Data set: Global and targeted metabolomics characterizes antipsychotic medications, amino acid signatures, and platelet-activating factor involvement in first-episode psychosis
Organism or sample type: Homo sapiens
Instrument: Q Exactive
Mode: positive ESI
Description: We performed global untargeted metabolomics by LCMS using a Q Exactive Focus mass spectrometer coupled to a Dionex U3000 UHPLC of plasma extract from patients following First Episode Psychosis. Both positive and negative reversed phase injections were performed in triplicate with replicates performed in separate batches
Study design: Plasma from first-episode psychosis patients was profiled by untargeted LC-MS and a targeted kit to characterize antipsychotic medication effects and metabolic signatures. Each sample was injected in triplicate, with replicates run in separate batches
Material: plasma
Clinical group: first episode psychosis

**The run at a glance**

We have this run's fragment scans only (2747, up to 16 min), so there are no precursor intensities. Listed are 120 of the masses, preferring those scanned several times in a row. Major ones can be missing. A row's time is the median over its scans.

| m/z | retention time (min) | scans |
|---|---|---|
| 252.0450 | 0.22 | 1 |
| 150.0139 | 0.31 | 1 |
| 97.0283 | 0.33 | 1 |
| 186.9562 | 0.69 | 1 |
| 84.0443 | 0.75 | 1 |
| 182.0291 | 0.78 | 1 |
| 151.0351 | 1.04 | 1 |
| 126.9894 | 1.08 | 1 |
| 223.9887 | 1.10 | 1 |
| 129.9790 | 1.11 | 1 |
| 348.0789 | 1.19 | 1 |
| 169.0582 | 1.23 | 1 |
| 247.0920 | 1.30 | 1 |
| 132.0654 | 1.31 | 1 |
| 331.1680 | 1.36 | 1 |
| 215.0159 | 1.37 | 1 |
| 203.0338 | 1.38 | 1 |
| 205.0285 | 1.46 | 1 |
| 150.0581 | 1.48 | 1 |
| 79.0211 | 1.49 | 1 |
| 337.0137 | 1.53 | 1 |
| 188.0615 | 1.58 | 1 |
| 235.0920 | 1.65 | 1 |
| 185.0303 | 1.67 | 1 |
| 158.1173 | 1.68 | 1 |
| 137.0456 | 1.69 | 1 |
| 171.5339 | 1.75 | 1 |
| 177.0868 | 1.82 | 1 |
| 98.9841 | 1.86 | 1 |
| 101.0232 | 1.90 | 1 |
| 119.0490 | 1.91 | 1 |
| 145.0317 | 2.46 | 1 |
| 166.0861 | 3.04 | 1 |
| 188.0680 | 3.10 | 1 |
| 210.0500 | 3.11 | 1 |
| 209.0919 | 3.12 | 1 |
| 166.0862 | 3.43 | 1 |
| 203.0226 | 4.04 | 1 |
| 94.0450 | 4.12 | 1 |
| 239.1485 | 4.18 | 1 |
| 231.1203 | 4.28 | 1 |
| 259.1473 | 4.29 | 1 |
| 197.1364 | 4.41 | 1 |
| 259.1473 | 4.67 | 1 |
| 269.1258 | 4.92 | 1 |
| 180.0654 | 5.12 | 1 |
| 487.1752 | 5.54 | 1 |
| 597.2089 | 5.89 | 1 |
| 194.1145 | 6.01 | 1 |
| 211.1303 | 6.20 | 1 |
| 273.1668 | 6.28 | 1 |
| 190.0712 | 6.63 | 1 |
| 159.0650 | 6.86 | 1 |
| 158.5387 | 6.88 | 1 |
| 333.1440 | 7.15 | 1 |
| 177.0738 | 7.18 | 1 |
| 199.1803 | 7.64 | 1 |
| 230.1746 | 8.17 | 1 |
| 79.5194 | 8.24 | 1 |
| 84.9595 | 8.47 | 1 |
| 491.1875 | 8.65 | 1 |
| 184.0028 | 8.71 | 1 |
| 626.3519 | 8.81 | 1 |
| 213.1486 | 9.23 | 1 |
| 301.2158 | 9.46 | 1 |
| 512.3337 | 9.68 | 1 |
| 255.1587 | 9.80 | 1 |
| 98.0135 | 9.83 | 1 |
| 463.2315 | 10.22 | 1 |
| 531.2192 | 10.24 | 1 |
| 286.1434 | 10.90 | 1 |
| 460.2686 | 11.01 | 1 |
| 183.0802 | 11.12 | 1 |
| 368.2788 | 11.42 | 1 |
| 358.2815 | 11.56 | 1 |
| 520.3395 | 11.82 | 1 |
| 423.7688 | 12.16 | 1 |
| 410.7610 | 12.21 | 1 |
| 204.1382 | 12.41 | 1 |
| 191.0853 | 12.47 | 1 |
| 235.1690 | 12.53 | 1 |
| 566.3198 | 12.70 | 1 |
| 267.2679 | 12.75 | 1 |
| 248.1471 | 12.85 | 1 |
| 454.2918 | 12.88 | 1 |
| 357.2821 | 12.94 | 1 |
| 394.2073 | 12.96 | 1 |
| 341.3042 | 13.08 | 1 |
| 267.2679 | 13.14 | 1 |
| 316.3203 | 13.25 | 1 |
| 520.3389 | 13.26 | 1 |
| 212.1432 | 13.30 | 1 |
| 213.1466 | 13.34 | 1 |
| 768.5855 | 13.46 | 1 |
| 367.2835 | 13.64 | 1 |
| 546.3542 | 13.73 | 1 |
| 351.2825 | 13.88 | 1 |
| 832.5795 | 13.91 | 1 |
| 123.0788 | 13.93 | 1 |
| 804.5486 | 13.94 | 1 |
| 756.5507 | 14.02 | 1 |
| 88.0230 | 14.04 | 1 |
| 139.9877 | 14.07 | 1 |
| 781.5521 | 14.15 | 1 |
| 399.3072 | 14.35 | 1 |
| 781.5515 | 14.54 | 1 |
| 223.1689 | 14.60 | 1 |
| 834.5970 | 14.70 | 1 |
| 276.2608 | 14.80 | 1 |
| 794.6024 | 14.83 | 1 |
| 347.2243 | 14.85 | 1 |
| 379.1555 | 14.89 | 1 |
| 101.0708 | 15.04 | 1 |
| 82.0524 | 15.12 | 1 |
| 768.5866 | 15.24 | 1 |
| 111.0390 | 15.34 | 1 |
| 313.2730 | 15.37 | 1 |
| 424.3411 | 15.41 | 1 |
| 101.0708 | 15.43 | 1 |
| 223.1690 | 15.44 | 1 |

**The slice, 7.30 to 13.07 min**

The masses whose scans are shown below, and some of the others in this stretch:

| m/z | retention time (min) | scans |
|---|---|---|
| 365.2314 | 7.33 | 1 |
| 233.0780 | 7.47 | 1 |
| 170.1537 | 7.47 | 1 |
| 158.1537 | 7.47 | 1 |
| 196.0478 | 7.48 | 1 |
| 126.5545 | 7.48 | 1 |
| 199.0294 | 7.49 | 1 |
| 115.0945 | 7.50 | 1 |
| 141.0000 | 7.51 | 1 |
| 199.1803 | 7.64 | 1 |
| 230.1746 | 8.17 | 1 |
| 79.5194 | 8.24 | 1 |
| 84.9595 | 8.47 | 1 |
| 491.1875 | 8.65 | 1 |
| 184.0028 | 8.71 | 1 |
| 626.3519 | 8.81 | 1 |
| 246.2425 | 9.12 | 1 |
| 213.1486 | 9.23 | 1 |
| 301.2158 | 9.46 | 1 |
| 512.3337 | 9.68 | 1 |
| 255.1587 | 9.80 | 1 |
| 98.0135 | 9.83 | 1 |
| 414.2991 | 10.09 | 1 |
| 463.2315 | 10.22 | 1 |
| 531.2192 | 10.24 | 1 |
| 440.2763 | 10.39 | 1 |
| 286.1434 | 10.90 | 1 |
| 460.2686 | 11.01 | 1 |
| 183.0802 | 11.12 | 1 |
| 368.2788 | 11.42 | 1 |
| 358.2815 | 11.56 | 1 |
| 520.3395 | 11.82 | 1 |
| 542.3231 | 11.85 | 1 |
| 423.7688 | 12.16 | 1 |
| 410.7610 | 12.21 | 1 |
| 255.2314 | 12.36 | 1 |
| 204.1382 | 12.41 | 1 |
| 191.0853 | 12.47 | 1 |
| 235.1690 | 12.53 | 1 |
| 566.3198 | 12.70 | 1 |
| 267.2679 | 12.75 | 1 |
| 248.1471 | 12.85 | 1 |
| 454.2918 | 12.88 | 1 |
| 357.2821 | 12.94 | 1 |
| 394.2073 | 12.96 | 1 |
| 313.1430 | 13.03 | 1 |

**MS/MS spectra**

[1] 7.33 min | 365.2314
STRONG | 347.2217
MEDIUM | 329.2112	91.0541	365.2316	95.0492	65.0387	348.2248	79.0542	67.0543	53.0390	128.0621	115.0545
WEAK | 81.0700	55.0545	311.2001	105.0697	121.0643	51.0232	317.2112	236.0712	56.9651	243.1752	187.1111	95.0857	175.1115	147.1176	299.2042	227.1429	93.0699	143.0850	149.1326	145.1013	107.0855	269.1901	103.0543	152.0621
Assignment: The ion is C21H33O5+.
Peak assignments:
365.2316 = precursor
347.2217 = C21H31O4+ (loss of H2O)
329.2112 = C21H29O3+ (loss of 2 H2O)
317.2112 = C20H29O3+ (loss of CH4O2)
311.2001 = C21H27O2+ (loss of 3 H2O)
269.1901 = C19H25O+
243.1752 = C17H23O+
187.1111 = C13H15O+
175.1115 = C12H15O+
149.1326 = C11H17+
147.1176 = C11H15+
145.1013 = C11H13+
143.0850 = C11H11+
128.0621 = C10H8+•
121.0643 = C8H9O+
115.0545 = C9H7+
107.0855 = C8H11+
105.0697 = C8H9+
103.0543 = C8H7+
95.0857 = C7H11+
95.0492 = C6H7O+
93.0699 = C7H9+
91.0541 = C7H7+
81.0700 = C6H9+
79.0542 = C6H7+
67.0543 = C5H7+
65.0387 = C5H5+
55.0545 = C4H7+
53.0390 = C4H5+
51.0232 = C4H3+

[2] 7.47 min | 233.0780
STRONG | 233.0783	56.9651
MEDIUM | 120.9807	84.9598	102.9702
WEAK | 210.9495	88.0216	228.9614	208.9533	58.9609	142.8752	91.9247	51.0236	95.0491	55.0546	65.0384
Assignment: Reads as inorganic or metal-containing ion.

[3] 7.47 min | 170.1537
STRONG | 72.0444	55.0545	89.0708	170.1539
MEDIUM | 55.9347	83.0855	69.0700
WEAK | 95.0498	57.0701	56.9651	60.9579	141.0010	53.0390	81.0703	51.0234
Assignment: Likely formula C10H19NO ([M+H]+, ion C10H20NO+).
Peak assignments:
170.1539 = precursor
83.0855 = C6H11+ (loss of C4H9NO)
81.0703 = C6H9+ (loss of C4H11NO)
72.0444 = C3H6NO+ (loss of C7H14)
69.0700 = C5H9+
57.0701 = C4H9+
55.0545 = C4H7+
53.0390 = C4H5+
51.0234 = C4H3+

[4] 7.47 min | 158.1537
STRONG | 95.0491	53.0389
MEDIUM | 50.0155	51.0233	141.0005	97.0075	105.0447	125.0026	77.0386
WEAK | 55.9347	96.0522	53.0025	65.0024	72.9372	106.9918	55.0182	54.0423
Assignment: Tentative composition C9H20NO+. This spectrum alone may not be enough to confirm it. Much of the strong signal is not assigned to this ion.

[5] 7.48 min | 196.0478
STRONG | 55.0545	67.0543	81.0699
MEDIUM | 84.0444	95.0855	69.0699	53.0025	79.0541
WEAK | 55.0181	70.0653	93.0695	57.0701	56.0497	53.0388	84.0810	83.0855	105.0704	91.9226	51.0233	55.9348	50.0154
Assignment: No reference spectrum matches. No confident formula. Fragments with one fitting formula: 84.0444 C4H6NO+, 56.0497 C3H6N+, 55.0181 C3H3O+, 53.0388 C4H5+. Possible markers: 84.0444 (glutamate or glutamine fragment).

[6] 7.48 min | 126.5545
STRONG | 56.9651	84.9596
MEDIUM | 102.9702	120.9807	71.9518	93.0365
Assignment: Reads as inorganic or metal-containing ion.

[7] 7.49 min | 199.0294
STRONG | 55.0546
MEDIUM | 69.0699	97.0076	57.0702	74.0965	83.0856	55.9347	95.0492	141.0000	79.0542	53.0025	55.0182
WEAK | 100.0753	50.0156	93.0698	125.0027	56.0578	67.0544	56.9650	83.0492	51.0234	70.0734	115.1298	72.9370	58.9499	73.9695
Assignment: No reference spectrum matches. No confident formula. Fragments with one fitting formula: 55.0546 C4H7+.

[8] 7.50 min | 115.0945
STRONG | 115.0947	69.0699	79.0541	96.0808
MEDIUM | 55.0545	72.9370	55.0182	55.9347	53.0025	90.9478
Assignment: [M+H]+ of C6H11NO; best candidate, uncertain: Caprolactam, OC1=NCCCCC1. What was isolated is the M+1 isotope of that ion.

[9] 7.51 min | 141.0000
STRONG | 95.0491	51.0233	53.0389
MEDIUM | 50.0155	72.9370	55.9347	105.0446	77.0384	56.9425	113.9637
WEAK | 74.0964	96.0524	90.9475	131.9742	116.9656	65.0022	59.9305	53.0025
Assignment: The ion is C6H5O2S+. May be an in-source fragment.

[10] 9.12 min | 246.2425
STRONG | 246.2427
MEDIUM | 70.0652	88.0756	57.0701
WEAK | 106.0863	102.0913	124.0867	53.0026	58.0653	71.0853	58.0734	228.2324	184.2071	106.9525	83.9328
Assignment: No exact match. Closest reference: Lauryldiethanolamine, CCCCCCCCCCCCN(CCO)CCO ([M+H]+ 274.2741), shifted by -28.0313 (-C2H4). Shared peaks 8, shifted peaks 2. Likely C14H31NO2, observed as [M+H]+. Likely change: C2H4 fewer (chain two carbons shorter).
Peak assignments:
246.2427 = precursor
228.2324 = C14H30NO+ (loss of H2O)
106.0863 = C4H12NO2+
102.0913 = C5H12NO+
88.0756 = C4H10NO+
71.0853 = C5H11+
70.0652 = C4H8N+
58.0653 = C3H8N+
57.0701 = C4H9+

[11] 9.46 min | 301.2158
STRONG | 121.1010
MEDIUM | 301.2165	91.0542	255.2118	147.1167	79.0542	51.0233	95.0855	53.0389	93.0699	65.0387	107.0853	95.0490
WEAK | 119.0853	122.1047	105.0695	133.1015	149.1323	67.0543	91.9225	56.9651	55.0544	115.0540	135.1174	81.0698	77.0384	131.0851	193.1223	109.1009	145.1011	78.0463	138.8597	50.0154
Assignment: The ion is C20H29O2+.
Peak assignments:
301.2165 = precursor
193.1223 = C12H17O2+
149.1323 = C11H17+
147.1167 = C11H15+
145.1011 = C11H13+
135.1174 = C10H15+
133.1015 = C10H13+
131.0851 = C10H11+
121.1010 = C9H13+
119.0853 = C9H11+
115.0540 = C9H7+
109.1009 = C8H13+
107.0853 = C8H11+
105.0695 = C8H9+
95.0855 = C7H11+
95.0490 = C6H7O+
93.0699 = C7H9+
91.0542 = C7H7+
81.0698 = C6H9+
79.0542 = C6H7+
77.0384 = C6H5+
67.0543 = C5H7+
65.0387 = C5H5+
55.0544 = C4H7+
53.0389 = C4H5+
51.0233 = C4H3+

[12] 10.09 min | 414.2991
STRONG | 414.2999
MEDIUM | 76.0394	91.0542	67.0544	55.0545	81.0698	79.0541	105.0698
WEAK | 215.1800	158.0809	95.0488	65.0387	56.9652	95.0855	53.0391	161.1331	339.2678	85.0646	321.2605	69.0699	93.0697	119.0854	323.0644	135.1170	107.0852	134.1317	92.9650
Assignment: [M+H-2H2O]+ of C26H43NO5: Glycoursodeoxycholic acid, CC(CCC(=O)NCC(=O)O)C1CCC2C3C(O)CC4CC(O)CCC4(C)C3CCC12C, or an isomer much like it.
Peak assignments:
414.2999 = precursor
339.2678 = C24H35O+ (loss of C2H5NO2)
215.1800 = C16H23+
161.1331 = C12H17+
158.0809 = C7H12NO3+
135.1170 = C10H15+
119.0854 = C9H11+
107.0852 = C8H11+
105.0698 = C8H9+
95.0855 = C7H11+
95.0488 = C6H7O+
93.0697 = C7H9+
91.0542 = C7H7+
85.0646 = C5H9O+
81.0698 = C6H9+
79.0541 = C6H7+
76.0394 = C2H6NO2+
69.0699 = C5H9+
67.0544 = C5H7+
65.0387 = C5H5+
55.0545 = C4H7+
53.0391 = C4H5+
Candidates, with the chance of each:
Glycoursodeoxycholic acid, CC(CCC(=O)NCC(=O)O)C1CCC2C3C(O)CC4CC(O)CCC4(C)C3CCC12C as [M+H-2H2O]+: 0.28
glycodeoxycholic acid, CC(CCC(=O)NCC(=O)O)C1CCC2C3CCC4CC(O)CCC4(C)C3CC(O)C12C as [M+H-2H2O]+: 0.07
Glycohyodeoxycholic acid, CC(CCC(=O)NCC(=O)O)C1CCC2C3CC(O)C4CC(O)CCC4(C)C3CCC12C as [M+H-2H2O]+: 0.07
CC(CCC(=O)NCC(=O)O)C1CCC2C3CC=C4CC(O)CCC4(C)C3CCC12C as [M+H-H2O]+: 0.04
something else: 0.54

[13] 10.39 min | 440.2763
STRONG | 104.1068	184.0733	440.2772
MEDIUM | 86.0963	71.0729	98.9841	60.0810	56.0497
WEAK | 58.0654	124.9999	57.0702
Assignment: [M+H]+ of LPC 12:0, C20H42NO7P (rule-based lipid annotation).
Peak assignments:
440.2772 = precursor
184.0733 = C5H15NO4P+
124.9999 = C2H6O4P+
104.1068 = C5H14NO+
98.9841 = H4O4P+
86.0963 = C5H12N+
60.0810 = C3H10N+
58.0654 = C3H8N+
56.0497 = C3H6N+

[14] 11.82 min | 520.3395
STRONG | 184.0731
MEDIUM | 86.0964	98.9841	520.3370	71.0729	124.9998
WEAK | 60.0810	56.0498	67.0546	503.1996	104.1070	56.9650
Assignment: LPC 18:2, C26H50NO7P, [M+H]+; lysophosphatidylcholine by its class-specific fragments.
Peak assignments:
520.3370 = precursor
184.0731 = C5H15NO4P+
124.9998 = C2H6O4P+
98.9841 = H4O4P+
86.0964 = C5H12N+
60.0810 = C3H10N+
56.0498 = C3H6N+

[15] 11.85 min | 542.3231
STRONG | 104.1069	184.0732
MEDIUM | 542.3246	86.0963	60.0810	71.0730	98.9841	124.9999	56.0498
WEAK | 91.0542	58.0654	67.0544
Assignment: Appears at about the same time as scan 14, and together they fit one molecule, C26H50NO7P, as [M+H]+ there and [M+Na]+ here. That would make the ion C26H50NNaO7P+.
Peak assignments:
542.3246 = precursor
104.1069 = C5H14NO+
91.0542 = C7H7+
86.0963 = C5H12N+
60.0810 = C3H10N+
58.0654 = C3H8N+
56.0498 = C3H6N+

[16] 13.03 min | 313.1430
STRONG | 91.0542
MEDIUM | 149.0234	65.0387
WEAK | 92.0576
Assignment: The ion is C19H21O4+.
Peak assignments:
149.0234 = C8H5O3+
91.0542 = C7H7+
65.0387 = C5H5+

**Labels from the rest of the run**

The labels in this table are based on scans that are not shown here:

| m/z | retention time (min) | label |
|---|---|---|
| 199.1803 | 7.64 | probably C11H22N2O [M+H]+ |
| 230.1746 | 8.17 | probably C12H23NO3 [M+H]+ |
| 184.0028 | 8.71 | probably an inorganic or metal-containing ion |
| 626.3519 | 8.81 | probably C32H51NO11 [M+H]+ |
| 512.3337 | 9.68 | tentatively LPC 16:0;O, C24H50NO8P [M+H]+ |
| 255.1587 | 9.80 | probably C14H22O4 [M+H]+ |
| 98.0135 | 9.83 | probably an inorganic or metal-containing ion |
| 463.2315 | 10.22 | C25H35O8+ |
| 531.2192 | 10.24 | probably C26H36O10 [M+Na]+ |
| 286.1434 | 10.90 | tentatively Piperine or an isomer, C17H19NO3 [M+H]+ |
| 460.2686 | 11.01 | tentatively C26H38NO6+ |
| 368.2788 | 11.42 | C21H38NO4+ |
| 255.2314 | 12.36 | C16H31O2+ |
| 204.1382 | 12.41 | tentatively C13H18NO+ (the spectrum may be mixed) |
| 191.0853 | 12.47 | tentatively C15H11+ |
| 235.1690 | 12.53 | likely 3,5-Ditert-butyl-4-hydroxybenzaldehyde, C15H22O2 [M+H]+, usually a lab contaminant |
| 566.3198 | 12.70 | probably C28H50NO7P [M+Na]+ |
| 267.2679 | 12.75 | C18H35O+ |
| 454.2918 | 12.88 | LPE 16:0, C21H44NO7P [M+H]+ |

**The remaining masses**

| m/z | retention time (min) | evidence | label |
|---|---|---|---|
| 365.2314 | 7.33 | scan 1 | C21H33O5+ |
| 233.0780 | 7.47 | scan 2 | probably an inorganic or metal-containing ion |
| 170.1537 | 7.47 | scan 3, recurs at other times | probably C10H19NO [M+H]+ (perhaps background, or a peak's tail) |
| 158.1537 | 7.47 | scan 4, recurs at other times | tentatively C9H20NO+ (the spectrum may be mixed) (perhaps background, or a peak's tail) |
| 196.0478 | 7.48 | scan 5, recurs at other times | unassigned (perhaps background, or a peak's tail) |
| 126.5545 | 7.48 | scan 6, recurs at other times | probably an inorganic or metal-containing ion (perhaps background, or a peak's tail) |
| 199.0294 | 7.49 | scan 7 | unassigned |
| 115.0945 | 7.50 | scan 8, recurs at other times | perhaps an isotope peak of C6H12NO+ (perhaps background, or a peak's tail) |
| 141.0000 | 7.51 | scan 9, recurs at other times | probably C6H5O2S+ (perhaps background, or a peak's tail) |
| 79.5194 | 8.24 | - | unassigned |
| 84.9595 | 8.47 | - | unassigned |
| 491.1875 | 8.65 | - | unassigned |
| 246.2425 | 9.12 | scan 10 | probably C14H31NO2 [M+H]+ |
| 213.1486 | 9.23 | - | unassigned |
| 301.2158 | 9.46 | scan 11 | C20H29O2+ |
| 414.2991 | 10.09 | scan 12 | Glycoursodeoxycholic acid or an isomer, C26H43NO5 [M+H-2H2O]+ |
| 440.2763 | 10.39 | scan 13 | LPC 12:0, C20H42NO7P [M+H]+ |
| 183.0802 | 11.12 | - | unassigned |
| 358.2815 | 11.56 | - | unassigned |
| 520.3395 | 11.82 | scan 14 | LPC 18:2, C26H50NO7P [M+H]+ |
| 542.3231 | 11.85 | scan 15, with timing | probably [M+Na]+ of the molecule that gives 520.3395 (LPC 18:2) |
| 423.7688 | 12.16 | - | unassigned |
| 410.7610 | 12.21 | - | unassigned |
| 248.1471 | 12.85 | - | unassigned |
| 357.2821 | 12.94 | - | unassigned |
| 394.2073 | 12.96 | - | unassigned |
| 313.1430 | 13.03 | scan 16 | C19H21O4+ |

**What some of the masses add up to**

- At 11.82 min, 2 masses probably come from one molecule, LPC 18:2 (C26H50NO7P): 520.3395 [M+H]+ and 542.3231 [M+Na]+.